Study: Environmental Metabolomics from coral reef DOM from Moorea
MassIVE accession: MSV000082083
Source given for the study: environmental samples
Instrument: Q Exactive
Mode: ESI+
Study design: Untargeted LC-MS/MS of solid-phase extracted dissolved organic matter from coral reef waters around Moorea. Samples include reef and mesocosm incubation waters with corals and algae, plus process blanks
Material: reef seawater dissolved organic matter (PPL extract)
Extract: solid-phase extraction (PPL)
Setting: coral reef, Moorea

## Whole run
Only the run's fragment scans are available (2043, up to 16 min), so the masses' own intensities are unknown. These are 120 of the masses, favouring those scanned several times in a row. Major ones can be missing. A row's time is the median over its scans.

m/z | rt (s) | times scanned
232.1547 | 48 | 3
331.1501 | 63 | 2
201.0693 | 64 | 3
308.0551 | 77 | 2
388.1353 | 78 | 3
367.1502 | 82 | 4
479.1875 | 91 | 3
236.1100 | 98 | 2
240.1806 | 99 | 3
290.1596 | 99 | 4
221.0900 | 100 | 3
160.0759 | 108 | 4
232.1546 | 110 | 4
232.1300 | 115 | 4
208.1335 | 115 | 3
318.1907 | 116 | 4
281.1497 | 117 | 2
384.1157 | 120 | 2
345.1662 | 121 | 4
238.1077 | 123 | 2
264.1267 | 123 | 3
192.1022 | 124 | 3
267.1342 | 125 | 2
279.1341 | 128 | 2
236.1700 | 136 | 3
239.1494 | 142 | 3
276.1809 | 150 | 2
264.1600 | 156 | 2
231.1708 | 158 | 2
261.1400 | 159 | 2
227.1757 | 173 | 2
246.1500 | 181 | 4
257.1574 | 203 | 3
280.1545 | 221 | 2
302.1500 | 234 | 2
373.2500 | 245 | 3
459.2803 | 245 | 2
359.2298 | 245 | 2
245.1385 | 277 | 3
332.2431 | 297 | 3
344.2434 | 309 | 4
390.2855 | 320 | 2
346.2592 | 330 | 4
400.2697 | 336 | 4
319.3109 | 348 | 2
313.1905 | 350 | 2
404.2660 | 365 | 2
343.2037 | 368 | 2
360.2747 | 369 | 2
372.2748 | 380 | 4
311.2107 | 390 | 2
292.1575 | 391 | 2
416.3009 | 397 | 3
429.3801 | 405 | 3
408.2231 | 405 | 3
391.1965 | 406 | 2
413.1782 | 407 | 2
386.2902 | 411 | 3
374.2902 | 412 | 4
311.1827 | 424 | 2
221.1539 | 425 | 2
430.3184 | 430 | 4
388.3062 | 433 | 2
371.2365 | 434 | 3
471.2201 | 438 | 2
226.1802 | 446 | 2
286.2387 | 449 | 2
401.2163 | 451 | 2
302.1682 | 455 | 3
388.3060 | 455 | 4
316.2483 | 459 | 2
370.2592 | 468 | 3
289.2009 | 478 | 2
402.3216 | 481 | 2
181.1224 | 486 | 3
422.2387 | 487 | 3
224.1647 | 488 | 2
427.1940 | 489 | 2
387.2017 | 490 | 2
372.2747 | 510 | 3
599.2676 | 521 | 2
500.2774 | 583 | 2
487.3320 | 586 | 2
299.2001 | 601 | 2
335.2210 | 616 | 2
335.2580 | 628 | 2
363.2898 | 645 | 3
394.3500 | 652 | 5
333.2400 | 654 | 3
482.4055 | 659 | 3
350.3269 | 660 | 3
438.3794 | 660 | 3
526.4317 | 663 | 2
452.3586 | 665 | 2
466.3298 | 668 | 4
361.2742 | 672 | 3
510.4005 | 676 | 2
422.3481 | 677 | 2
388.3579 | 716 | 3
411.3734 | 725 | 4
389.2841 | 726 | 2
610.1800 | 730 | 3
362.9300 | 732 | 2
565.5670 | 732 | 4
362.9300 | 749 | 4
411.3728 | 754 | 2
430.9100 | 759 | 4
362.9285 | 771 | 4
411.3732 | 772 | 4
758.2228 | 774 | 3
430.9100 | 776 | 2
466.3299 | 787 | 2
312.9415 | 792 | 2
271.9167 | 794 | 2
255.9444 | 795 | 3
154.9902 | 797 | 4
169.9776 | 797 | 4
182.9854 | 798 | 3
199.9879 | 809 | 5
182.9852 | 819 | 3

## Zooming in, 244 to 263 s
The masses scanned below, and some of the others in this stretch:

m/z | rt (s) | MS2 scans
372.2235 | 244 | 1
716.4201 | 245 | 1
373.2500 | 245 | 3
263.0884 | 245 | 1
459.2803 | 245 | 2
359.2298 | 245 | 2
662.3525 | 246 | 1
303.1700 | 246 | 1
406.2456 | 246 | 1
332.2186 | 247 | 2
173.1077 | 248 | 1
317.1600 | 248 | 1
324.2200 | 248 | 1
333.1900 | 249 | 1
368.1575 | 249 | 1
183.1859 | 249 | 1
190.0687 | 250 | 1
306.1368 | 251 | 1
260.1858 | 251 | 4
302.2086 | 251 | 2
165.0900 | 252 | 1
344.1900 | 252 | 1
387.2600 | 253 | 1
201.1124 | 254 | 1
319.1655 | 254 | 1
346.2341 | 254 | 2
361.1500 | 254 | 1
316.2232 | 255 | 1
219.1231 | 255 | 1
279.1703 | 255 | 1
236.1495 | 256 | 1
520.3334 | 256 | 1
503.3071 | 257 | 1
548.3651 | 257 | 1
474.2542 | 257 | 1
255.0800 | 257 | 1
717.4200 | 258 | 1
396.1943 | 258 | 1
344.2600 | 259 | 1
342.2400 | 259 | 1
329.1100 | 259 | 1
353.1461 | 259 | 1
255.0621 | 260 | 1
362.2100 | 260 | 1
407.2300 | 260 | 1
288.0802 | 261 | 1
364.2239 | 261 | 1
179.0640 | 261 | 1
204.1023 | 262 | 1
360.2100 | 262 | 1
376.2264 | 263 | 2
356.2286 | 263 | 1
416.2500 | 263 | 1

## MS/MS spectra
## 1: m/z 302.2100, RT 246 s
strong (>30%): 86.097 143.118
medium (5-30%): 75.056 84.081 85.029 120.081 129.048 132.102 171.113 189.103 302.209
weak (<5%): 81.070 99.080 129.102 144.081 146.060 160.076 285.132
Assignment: Fragments with one fitting formula: 132.102 C6H14NO2+, 120.081 C8H10N+, 86.097 C5H12N+, 85.029 C4H5O2+, 84.081 C5H10N+, 75.056 C2H7N2O+. Possible markers: 86.097 (leucine or isoleucine immonium).

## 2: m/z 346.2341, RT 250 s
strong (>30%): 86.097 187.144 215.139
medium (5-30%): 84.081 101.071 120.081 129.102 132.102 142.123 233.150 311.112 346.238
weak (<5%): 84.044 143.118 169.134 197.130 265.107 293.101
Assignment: C16H32N3O5+; most likely C16H31N3O5 as [M+H]+. No structure assigned. Likely class: Polypeptides.
Candidates for C16H31N3O5 [M+H]+, with the chance of each: Thr-Ile-Ile, CCC(C)C(NC(=O)C(NC(=O)C(N)C(C)O)C(C)CC)C(=O)O (0.13) | Thr-Ile-Leu, CCC(C)C(NC(=O)C(N)C(C)O)C(=O)NC(CC(C)C)C(=O)O (0.07) | Thr-Leu-Ile, CCC(C)C(NC(=O)C(CC(C)C)NC(=O)C(N)C(C)O)C(=O)O (0.05) | not listed (0.75)
Peak formulas, by exact mass: m/z 84.081 C5H10N+ | m/z 86.097 C5H12N+ | m/z 101.071 C4H9N2O+ | m/z 120.081 C8H10N+ | m/z 129.102 C6H13N2O+ | m/z 132.102 C6H14NO2+ | m/z 142.123 C8H16NO+ | m/z 143.118 C7H15N2O+ | m/z 169.134 C9H17N2O+ | m/z 187.144 C9H19N2O2+ | m/z 197.130 C10H17N2O2+ | m/z 215.139 C10H19N2O3+ | m/z 233.150 C10H21N2O4+ | m/z 346.238 precursor

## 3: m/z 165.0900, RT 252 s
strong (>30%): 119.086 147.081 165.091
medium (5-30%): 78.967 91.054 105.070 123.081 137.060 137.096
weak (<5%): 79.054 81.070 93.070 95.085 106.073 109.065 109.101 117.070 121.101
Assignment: C10H13O2+; most likely C10H12O2 as [M+H]+. No structure assigned.
Candidates for C10H12O2 [M+H]+, with the chance of each: 3,5-dimethyl-7,7a-dihydro-6H-1-benzofuran-2-one, CC1=CC2=C(C)C(=O)OC2CC1 (0.05) | 3,3-dimethyl-4,5-dihydro-2-benzofuran-1-one, CC1(C)OC(=O)C2=C1CCC=C2 (0.05) | not listed (0.90)
Peak formulas, by exact mass: m/z 91.054 C7H7+ loss of C3H6O2 | m/z 93.070 C7H9+ loss of C3H4O2 | m/z 105.070 C8H9+ loss of C2H4O2 | m/z 109.065 C7H9O+ loss of C3H4O | m/z 109.101 C8H13+ loss of C2O2 | m/z 119.086 C9H11+ loss of CH2O2 | m/z 123.081 C8H11O+ loss of C2H2O | m/z 137.060 C8H9O2+ loss of C2H4 | m/z 137.096 C9H13O+ loss of CO | m/z 147.081 C10H11O+ loss of H2O | m/z 165.091 precursor

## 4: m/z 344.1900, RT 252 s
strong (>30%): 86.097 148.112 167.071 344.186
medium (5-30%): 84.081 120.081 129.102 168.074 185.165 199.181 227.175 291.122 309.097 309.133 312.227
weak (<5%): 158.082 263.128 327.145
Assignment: Fragments with one fitting formula: 158.082 C7H12NO3+, 148.112 C10H14N+, 129.102 C6H13N2O+, 120.081 C8H10N+, 86.097 C5H12N+, 84.081 C5H10N+. Possible markers: 86.097 (leucine or isoleucine immonium).

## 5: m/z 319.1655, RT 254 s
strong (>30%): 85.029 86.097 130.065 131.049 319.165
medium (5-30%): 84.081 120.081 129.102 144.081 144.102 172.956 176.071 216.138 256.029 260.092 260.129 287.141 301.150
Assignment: C17H23N2O4+; most likely C17H22N2O4 as [M+H]+. No structure assigned.
Candidates for C17H22N2O4 [M+H]+, with the chance of each: C[N+](C)(C)CC(CC(=O)[O-])OC(=O)Cc1c[nH]c2ccccc12 (0.06) | CCC(C)C1NC(=O)C(Cc2ccccc2)OC(=O)CNC1=O (in silico) (0.04) | not listed (0.90)
Peak formulas, by exact mass: m/z 84.081 C5H10N+ | m/z 85.029 C4H5O2+ | m/z 86.097 C5H12N+ | m/z 120.081 C8H10N+ | m/z 129.102 C6H13N2O+ | m/z 130.065 C9H8N+ | m/z 131.049 C9H7O+ | m/z 144.081 C10H10N+ | m/z 144.102 C7H14NO2+ | m/z 176.071 C10H10NO2+ | m/z 216.138 C14H18NO+ | m/z 260.092 C14H14NO4+ loss of C3H9N | m/z 260.129 C15H18NO3+ loss of C2H5NO | m/z 287.141 C16H19N2O3+ loss of CH4O | m/z 319.165 precursor

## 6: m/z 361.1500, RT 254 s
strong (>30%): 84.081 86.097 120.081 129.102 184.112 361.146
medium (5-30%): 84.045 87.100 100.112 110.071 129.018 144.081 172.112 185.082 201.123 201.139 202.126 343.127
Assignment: Fragments with one fitting formula: 172.112 C12H14N+, 144.081 C10H10N+, 129.102 C6H13N2O+, 120.081 C8H10N+, 110.071 C5H8N3+, 100.112 C6H14N+, 86.097 C5H12N+, 84.081 C5H10N+, 84.045 C4H6NO+. Possible markers: 120.081 (phenylalanine immonium), 86.097 (leucine or isoleucine immonium), 84.081 (lysine or pipecolate immonium).

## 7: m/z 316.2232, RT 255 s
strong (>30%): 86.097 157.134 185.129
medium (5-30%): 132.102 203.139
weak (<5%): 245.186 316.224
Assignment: C15H30N3O4+; most likely C15H29N3O4 as [M+H]+. No structure assigned.
Candidates for C15H29N3O4 [M+H]+, with the chance of each: Ala-Ile-Ile, CCC(C)C(NC(=O)C(NC(=O)C(C)N)C(C)CC)C(=O)O (0.08) | Ala-Ile-Leu, CCC(C)C(NC(=O)C(C)N)C(=O)NC(CC(C)C)C(=O)O (0.06) | Ala-Leu-Ile, CCC(C)C(NC(=O)C(CC(C)C)NC(=O)C(C)N)C(=O)O (0.05) | Ala-Leu-Leu, CC(C)CC(NC(=O)C(CC(C)C)NC(=O)C(C)N)C(=O)O (0.03) | not listed (0.78)
Peak formulas, by exact mass: m/z 86.097 C5H12N+ | m/z 132.102 C6H14NO2+ | m/z 157.134 C8H17N2O+ | m/z 185.129 C9H17N2O2+ | m/z 203.139 C9H19N2O3+ | m/z 316.224 precursor

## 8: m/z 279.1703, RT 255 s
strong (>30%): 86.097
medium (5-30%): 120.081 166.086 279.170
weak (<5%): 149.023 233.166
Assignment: [M+H]+ of C15H22N2O3; probably H-Leu-Phe-OH, CC(C)CC(N)C(=O)NC(Cc1ccccc1)C(=O)O or a near isomer. Likely class: Carboxylic acids and derivatives.
Candidates for C15H22N2O3 [M+H]+, with the chance of each: H-Leu-Phe-OH, CC(C)CC(N)C(=O)NC(Cc1ccccc1)C(=O)O (0.38) | H-Ile-Phe, CCC(C)C(N)C(=O)NC(Cc1ccccc1)C(=O)O (0.06) | not listed (0.56)
Peak formulas, by exact mass: m/z 86.097 C5H12N+ | m/z 120.081 C8H10N+ | m/z 166.086 C9H12NO2+ | m/z 279.170 precursor

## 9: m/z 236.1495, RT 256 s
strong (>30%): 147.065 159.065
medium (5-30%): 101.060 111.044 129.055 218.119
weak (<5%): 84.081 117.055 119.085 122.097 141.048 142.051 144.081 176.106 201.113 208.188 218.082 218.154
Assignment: Best ion formula, uncertain: C10H22NO5+.
Peak formulas, by exact mass: m/z 101.060 C5H9O2+ | m/z 111.044 C6H7O2+ | m/z 117.055 C5H9O3+ | m/z 129.055 C6H9O3+ | m/z 147.065 C6H11O4+ loss of C4H11NO | m/z 159.065 C7H11O4+

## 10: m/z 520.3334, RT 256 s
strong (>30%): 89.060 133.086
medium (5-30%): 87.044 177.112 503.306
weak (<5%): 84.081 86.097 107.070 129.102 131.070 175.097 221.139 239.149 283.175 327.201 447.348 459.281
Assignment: [M+NH4]+, C22H46O12, OCCOCCOCCOCCOCCOCCOCCOCCOCCOCCOCCO, undecaethylene glycol [level 2]. Compound class: Organic oxygen compounds / Organooxygen compounds.
Peak formulas, by exact mass: m/z 87.044 C4H7O2+ | m/z 89.060 C4H9O2+ | m/z 131.070 C6H11O3+ | m/z 133.086 C6H13O3+ | m/z 175.097 C8H15O4+ | m/z 177.112 C8H17O4+ | m/z 221.139 C10H21O5+ | m/z 503.306 C22H47O12+ loss of NH3

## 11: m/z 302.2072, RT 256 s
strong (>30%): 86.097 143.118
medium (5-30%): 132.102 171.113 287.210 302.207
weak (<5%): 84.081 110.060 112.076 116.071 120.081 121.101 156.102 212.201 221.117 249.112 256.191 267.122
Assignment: C14H28N3O4+; most likely C14H27N3O4 as [M+H]+. No structure assigned.
Candidates for C14H27N3O4 [M+H]+, with the chance of each: Gly-Ile-Ile, CCC(C)C(NC(=O)C(NC(=O)CN)C(C)CC)C(=O)O (0.17) | Gly-Leu-Ile, CCC(C)C(NC(=O)C(CC(C)C)NC(=O)CN)C(=O)O (0.05) | Gly-Ile-Leu, CCC(C)C(NC(=O)CN)C(=O)NC(CC(C)C)C(=O)O (0.04) | not listed (0.74)
Peak formulas, by exact mass: m/z 86.097 C5H12N+ | m/z 132.102 C6H14NO2+ | m/z 143.118 C7H15N2O+ | m/z 156.102 C8H14NO2+ | m/z 171.113 C8H15N2O2+ | m/z 302.207 precursor

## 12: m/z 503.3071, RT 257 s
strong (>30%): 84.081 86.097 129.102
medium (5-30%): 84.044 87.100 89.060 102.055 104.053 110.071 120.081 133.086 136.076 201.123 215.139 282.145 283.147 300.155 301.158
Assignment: Elutes with scan 10, and together they fit one molecule, C22H46O12, as [M+NH4]+ there and [M+H]+ here. Without that clue: Fragments with one fitting formula: 136.076 C8H10NO+, 133.086 C6H13O3+, 129.102 C6H13N2O+, 120.081 C8H10N+, 110.071 C5H8N3+, 102.055 C4H8NO2+, 89.060 C4H9O2+, 86.097 C5H12N+, 84.081 C5H10N+, 84.044 C4H6NO+. Possible markers: 136.076 (tyrosine immonium), 133.086 (polyethylene glycol unit), 120.081 (phenylalanine immonium). Candidate ion formulas, none certain: C23H43N4O8+ 0.10.

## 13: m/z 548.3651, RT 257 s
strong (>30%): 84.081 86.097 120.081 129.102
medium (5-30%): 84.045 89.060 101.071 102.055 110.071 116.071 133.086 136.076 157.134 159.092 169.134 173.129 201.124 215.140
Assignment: Best ion formula, uncertain: C24H54NO12+. Likely class: Organooxygen compounds. A better scan would help confirm this.
Peak formulas, by exact mass: m/z 89.060 C4H9O2+ | m/z 133.086 C6H13O3+

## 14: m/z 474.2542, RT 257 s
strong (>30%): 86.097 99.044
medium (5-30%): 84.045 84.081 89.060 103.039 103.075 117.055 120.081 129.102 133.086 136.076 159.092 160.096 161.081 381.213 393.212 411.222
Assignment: Best ion formula, uncertain: C19H40NO12+. A better scan would help confirm this.
Peak formulas, by exact mass: m/z 89.060 C4H9O2+ | m/z 99.044 C5H7O2+ | m/z 103.039 C4H7O3+ | m/z 103.075 C5H11O2+ | m/z 117.055 C5H9O3+ | m/z 133.086 C6H13O3+ | m/z 161.081 C7H13O4+ | m/z 381.213 C17H33O9+ loss of C2H7NO3 | m/z 393.212 C18H33O9+ | m/z 411.222 C18H35O10+ loss of CH5NO2

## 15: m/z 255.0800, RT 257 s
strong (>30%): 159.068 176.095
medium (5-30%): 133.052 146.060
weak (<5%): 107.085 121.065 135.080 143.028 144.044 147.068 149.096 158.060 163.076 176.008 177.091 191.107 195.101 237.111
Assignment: C11H15N2O3S+; most likely C11H14N2O3S as [M+H]+. No structure assigned. Likely class: Indoles and derivatives.
Peak formulas, by exact mass: m/z 133.052 C8H7NO+• | m/z 146.060 C9H8NO+ | m/z 159.068 C10H9NO+• | m/z 176.095 C10H12N2O+•

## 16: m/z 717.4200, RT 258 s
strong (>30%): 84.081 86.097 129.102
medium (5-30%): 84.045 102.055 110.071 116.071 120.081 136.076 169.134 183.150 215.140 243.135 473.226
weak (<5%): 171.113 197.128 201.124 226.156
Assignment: Fragments with one fitting formula: 169.134 C9H17N2O+, 136.076 C8H10NO+, 129.102 C6H13N2O+, 120.081 C8H10N+, 116.071 C5H10NO2+, 110.071 C5H8N3+, 102.055 C4H8NO2+, 86.097 C5H12N+, 84.081 C5H10N+, 84.045 C4H6NO+. Possible markers: 120.081 (phenylalanine immonium), 86.097 (leucine or isoleucine immonium), 84.081 (lysine or pipecolate immonium).

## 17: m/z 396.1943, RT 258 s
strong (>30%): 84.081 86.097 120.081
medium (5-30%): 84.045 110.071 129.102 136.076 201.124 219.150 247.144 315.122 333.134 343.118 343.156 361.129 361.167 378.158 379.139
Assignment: Fragments with one fitting formula: 136.076 C8H10NO+, 129.102 C6H13N2O+, 120.081 C8H10N+, 110.071 C5H8N3+, 86.097 C5H12N+, 84.081 C5H10N+, 84.045 C4H6NO+. Possible markers: 136.076 (tyrosine immonium), 120.081 (phenylalanine immonium), 86.097 (leucine or isoleucine immonium).

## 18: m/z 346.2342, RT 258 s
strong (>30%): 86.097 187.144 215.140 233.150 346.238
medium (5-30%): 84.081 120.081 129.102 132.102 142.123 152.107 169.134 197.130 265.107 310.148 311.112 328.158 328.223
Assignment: [M+H]+ of C16H31N3O5; a weak lead is Thr-Leu-Ile, CCC(C)C(NC(=O)C(CC(C)C)NC(=O)C(N)C(C)O)C(=O)O or something close to it.
Peak formulas, by exact mass: m/z 84.081 C5H10N+ | m/z 86.097 C5H12N+ | m/z 120.081 C8H10N+ | m/z 129.102 C6H13N2O+ | m/z 132.102 C6H14NO2+ | m/z 142.123 C8H16NO+ | m/z 152.107 C9H14NO+ | m/z 169.134 C9H17N2O+ | m/z 187.144 C9H19N2O2+ | m/z 197.130 C10H17N2O2+ | m/z 215.140 C10H19N2O3+ | m/z 233.150 C10H21N2O4+ | m/z 328.223 C16H30N3O4+ loss of H2O

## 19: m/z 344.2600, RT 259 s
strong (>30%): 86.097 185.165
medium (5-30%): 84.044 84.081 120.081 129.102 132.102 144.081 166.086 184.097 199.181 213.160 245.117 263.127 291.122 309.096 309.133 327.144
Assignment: Fragments with one fitting formula: 144.081 C10H10N+, 132.102 C6H14NO2+, 129.102 C6H13N2O+, 120.081 C8H10N+, 86.097 C5H12N+, 84.081 C5H10N+, 84.044 C4H6NO+. Possible markers: 86.097 (leucine or isoleucine immonium), 84.081 (lysine or pipecolate immonium).

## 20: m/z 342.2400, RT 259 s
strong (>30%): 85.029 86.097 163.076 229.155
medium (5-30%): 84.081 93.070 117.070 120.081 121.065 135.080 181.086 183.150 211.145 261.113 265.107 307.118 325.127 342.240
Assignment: C17H32N3O4+; most likely C17H31N3O4 as [M+H]+. No structure assigned.
Candidates for C17H31N3O4 [M+H]+, with the chance of each: diprotin A, CCC(C)C(N)C(=O)N1CCCC1C(=O)NC(C(=O)O)C(C)CC (0.20) | not listed (0.80)
Peak formulas, by exact mass: m/z 84.081 C5H10N+ | m/z 85.029 C4H5O2+ | m/z 86.097 C5H12N+ | m/z 93.070 C7H9+ | m/z 117.070 C9H9+ | m/z 120.081 C8H10N+ | m/z 121.065 C8H9O+ | m/z 135.080 C9H11O+ | m/z 163.076 C10H11O2+ | m/z 181.086 C10H13O3+ | m/z 183.150 C10H19N2O+ | m/z 211.145 C11H19N2O2+ | m/z 229.155 C11H21N2O3+ | m/z 342.240 precursor

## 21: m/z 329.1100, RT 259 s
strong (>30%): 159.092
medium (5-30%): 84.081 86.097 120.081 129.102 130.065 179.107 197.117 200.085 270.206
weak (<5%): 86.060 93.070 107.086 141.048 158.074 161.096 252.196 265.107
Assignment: Fragments with one fitting formula: 159.092 C10H11N2+, 130.065 C9H8N+, 120.081 C8H10N+, 86.097 C5H12N+, 84.081 C5H10N+. Possible markers: 159.092 (tryptophan immonium), 86.097 (leucine or isoleucine immonium).

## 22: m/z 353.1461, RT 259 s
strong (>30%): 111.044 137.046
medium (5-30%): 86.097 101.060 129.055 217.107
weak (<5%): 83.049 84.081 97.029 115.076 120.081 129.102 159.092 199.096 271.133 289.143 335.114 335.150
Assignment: Best ion formula, uncertain: C15H21N4O6+.
Peak formulas, by exact mass: m/z 86.097 C5H12N+ | m/z 97.029 C5H5O2+ | m/z 101.060 C5H9O2+ | m/z 111.044 C6H7O2+ | m/z 120.081 C8H10N+ | m/z 129.055 C6H9O3+ | m/z 137.046 C5H5N4O+ | m/z 217.107 C10H17O5+

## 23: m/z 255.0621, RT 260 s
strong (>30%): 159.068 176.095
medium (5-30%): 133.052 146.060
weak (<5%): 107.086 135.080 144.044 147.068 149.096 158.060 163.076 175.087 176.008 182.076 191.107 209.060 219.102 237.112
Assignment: Ion C11H15N2OS2+; neutral C11H14N2OS2, RDBE 6; structure open.
Peak formulas, by exact mass: m/z 133.052 C8H7NO+• | m/z 146.060 C9H8NO+ | m/z 159.068 C10H9NO+• | m/z 176.095 C10H12N2O+•

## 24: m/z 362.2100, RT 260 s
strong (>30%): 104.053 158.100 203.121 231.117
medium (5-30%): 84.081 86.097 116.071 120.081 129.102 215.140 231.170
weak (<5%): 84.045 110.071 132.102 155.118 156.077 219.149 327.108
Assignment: C16H32N3O4S+; most likely C16H31N3O4S as [M+H]+. No structure assigned.
Peak formulas, by exact mass: m/z 84.081 C5H10N+ | m/z 86.097 C5H12N+ | m/z 104.053 C4H10NS+ | m/z 110.071 C5H8N3+ | m/z 116.071 C5H10NO2+ | m/z 120.081 C8H10N+ | m/z 129.102 C6H13N2O+ | m/z 132.102 C6H14NO2+ | m/z 155.118 C8H15N2O+ | m/z 158.100 C8H16NS+ | m/z 203.121 C9H19N2OS+ | m/z 215.140 C10H19N2O3+ | m/z 231.117 C10H19N2O2S+ | m/z 231.170 C11H23N2O3+

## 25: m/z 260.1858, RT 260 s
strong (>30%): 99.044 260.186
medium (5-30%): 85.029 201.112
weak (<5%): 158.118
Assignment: The ion is C13H26NO4+.
Candidates for C13H26NO4 [M]+, with the chance of each: [4-carboxy-3-(3-methylbutanoyloxy)butyl]-trimethylazanium, CC(C)CC(=O)OC(CC[N+](C)(C)C)CC(=O)O (0.08) | (4-carboxy-3-pentanoyloxybutyl)-trimethylazanium, CCCCC(=O)OC(CC[N+](C)(C)C)CC(=O)O (0.05) | not listed (0.87)
Peak formulas, by exact mass: m/z 85.029 C4H5O2+ | m/z 99.044 C5H7O2+ | m/z 201.112 C10H17O4+ loss of C3H9N | m/z 260.186 precursor

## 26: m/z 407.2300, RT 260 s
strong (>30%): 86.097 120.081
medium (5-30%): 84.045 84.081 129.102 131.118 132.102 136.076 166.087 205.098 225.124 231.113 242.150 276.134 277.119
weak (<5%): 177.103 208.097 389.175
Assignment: [M+H]+ of C20H30N4O5; a weak lead is Leu-Gln-Phe, CC(C)CC(N)C(=O)NC(CCC(N)=O)C(=O)NC(Cc1ccccc1)C(=O)O or something close to it.
Candidates for C20H30N4O5 [M+H]+, with the chance of each: Leu-Gln-Phe, CC(C)CC(N)C(=O)NC(CCC(N)=O)C(=O)NC(Cc1ccccc1)C(=O)O (0.38) | Ile-Gln-Phe, CCC(C)C(N)C(=O)NC(CCC(N)=O)C(=O)NC(Cc1ccccc1)C(=O)O (0.04) | not listed (0.58)
Peak formulas, by exact mass: m/z 84.045 C4H6NO+ | m/z 84.081 C5H10N+ | m/z 86.097 C5H12N+ | m/z 120.081 C8H10N+ | m/z 129.102 C6H13N2O+ | m/z 131.118 C6H15N2O+ | m/z 132.102 C6H14NO2+ | m/z 136.076 C8H10NO+ | m/z 166.087 C9H12NO2+ | m/z 177.103 C10H13N2O+ | m/z 205.098 C11H13N2O2+ | m/z 208.097 C11H14NO3+ | m/z 225.124 C11H17N2O3+ | m/z 231.113 C13H15N2O2+ | m/z 242.150 C11H20N3O3+ | m/z 276.134 C14H18N3O3+ | m/z 277.119 C14H17N2O4+

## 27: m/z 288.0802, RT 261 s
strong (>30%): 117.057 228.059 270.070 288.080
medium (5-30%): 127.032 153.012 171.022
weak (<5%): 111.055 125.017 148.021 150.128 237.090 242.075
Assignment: C14H14N3O2S+; most likely C14H13N3O2S as [M+H]+. No structure assigned.
Peak formulas, by exact mass: m/z 117.057 C8H7N+• | m/z 125.017 C5H5N2S+ | m/z 127.032 C5H7N2S+ | m/z 153.012 C6H5N2OS+ | m/z 171.022 C6H7N2O2S+ | m/z 228.059 C12H10N3S+ loss of C2H4O2 | m/z 270.070 C14H12N3OS+ loss of H2O | m/z 288.080 precursor

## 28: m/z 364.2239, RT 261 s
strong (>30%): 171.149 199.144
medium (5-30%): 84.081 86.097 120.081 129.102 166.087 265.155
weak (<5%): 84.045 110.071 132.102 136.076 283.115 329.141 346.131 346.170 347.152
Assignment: [M+H]+ of C19H29N3O4; probably Val-Val-Phe, CC(C)C(N)C(=O)NC(C(=O)NC(Cc1ccccc1)C(=O)O)C(C)C or a near isomer. Likely class: Polypeptides.
Peak formulas, by exact mass: m/z 84.081 C5H10N+ | m/z 86.097 C5H12N+ | m/z 120.081 C8H10N+ | m/z 129.102 C6H13N2O+ | m/z 166.087 C9H12NO2+ | m/z 171.149 C9H19N2O+ | m/z 199.144 C10H19N2O2+ | m/z 265.155 C14H21N2O3+ loss of C5H9NO

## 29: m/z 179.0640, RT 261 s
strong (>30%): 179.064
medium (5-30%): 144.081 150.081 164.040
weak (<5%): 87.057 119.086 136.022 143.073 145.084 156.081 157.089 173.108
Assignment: No annotation.

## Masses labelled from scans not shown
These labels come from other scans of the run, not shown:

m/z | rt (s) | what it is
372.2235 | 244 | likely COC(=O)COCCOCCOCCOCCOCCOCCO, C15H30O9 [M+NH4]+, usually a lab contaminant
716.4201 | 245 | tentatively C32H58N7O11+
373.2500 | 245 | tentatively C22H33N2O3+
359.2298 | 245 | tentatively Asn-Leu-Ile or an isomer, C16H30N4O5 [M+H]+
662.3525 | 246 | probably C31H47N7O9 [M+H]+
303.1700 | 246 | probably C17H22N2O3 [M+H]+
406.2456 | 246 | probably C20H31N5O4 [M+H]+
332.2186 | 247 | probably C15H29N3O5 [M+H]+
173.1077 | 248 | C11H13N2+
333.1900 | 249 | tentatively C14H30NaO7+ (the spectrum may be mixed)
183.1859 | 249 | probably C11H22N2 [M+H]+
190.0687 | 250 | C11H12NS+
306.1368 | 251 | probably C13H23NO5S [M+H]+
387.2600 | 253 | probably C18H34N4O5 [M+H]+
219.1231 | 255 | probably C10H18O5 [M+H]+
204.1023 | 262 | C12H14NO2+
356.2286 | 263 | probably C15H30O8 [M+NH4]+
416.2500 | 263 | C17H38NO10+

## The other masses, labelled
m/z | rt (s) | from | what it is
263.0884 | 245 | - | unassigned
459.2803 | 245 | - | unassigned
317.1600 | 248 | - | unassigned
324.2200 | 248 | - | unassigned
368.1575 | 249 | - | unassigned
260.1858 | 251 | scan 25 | C13H26NO4+
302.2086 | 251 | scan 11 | probably C14H27N3O4 [M+H]+
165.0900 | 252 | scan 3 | probably C10H12O2 [M+H]+
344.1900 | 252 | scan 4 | unassigned
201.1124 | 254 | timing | probably [M+H-H2O]+ of the molecule that gives 219.1231 (C10H18O5)
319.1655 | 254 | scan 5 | probably C17H22N2O4 [M+H]+
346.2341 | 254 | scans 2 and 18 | tentatively Thr-Leu-Ile or an isomer, C16H31N3O5 [M+H]+
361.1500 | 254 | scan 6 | unassigned
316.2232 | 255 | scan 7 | probably C15H29N3O4 [M+H]+
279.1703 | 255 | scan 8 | likely H-Leu-Phe-OH or an isomer, C15H22N2O3 [M+H]+
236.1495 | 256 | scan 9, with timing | probably [M+NH4]+ of the molecule that gives 219.1231 (C10H18O5)
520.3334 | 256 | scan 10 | putatively undecaethylene glycol, C22H46O12 [M+NH4]+, usually a lab contaminant
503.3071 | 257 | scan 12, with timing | probably [M+H]+ of the molecule that gives 520.3334 (putatively undecaethylene glycol), usually a lab contaminant
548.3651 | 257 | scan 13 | tentatively C24H54NO12+
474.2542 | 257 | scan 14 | tentatively C19H40NO12+
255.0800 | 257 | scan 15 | probably C11H14N2O3S [M+H]+
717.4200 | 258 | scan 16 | unassigned
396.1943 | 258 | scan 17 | unassigned
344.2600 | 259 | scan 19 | unassigned
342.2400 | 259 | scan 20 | probably C17H31N3O4 [M+H]+
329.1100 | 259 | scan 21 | unassigned
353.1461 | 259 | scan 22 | tentatively C15H21N4O6+
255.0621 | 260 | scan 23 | C11H15N2OS2+
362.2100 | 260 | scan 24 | probably C16H31N3O4S [M+H]+
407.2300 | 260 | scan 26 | tentatively Leu-Gln-Phe or an isomer, C20H30N4O5 [M+H]+
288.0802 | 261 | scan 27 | probably C14H13N3O2S [M+H]+
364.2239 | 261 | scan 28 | likely Val-Val-Phe or an isomer, C19H29N3O4 [M+H]+
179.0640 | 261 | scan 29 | unassigned
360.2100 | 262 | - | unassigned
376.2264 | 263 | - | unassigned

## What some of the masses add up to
- At 255 s, 3 masses probably come from one molecule, C10H18O5: 219.1231 [M+H]+, 236.1495 [M+NH4]+ and 201.1124 [M+H-H2O]+.
- At 256 s, 2 masses probably come from one molecule, putatively undecaethylene glycol (C22H46O12), usually a lab contaminant: 520.3334 [M+NH4]+ and 503.3071 [M+H]+.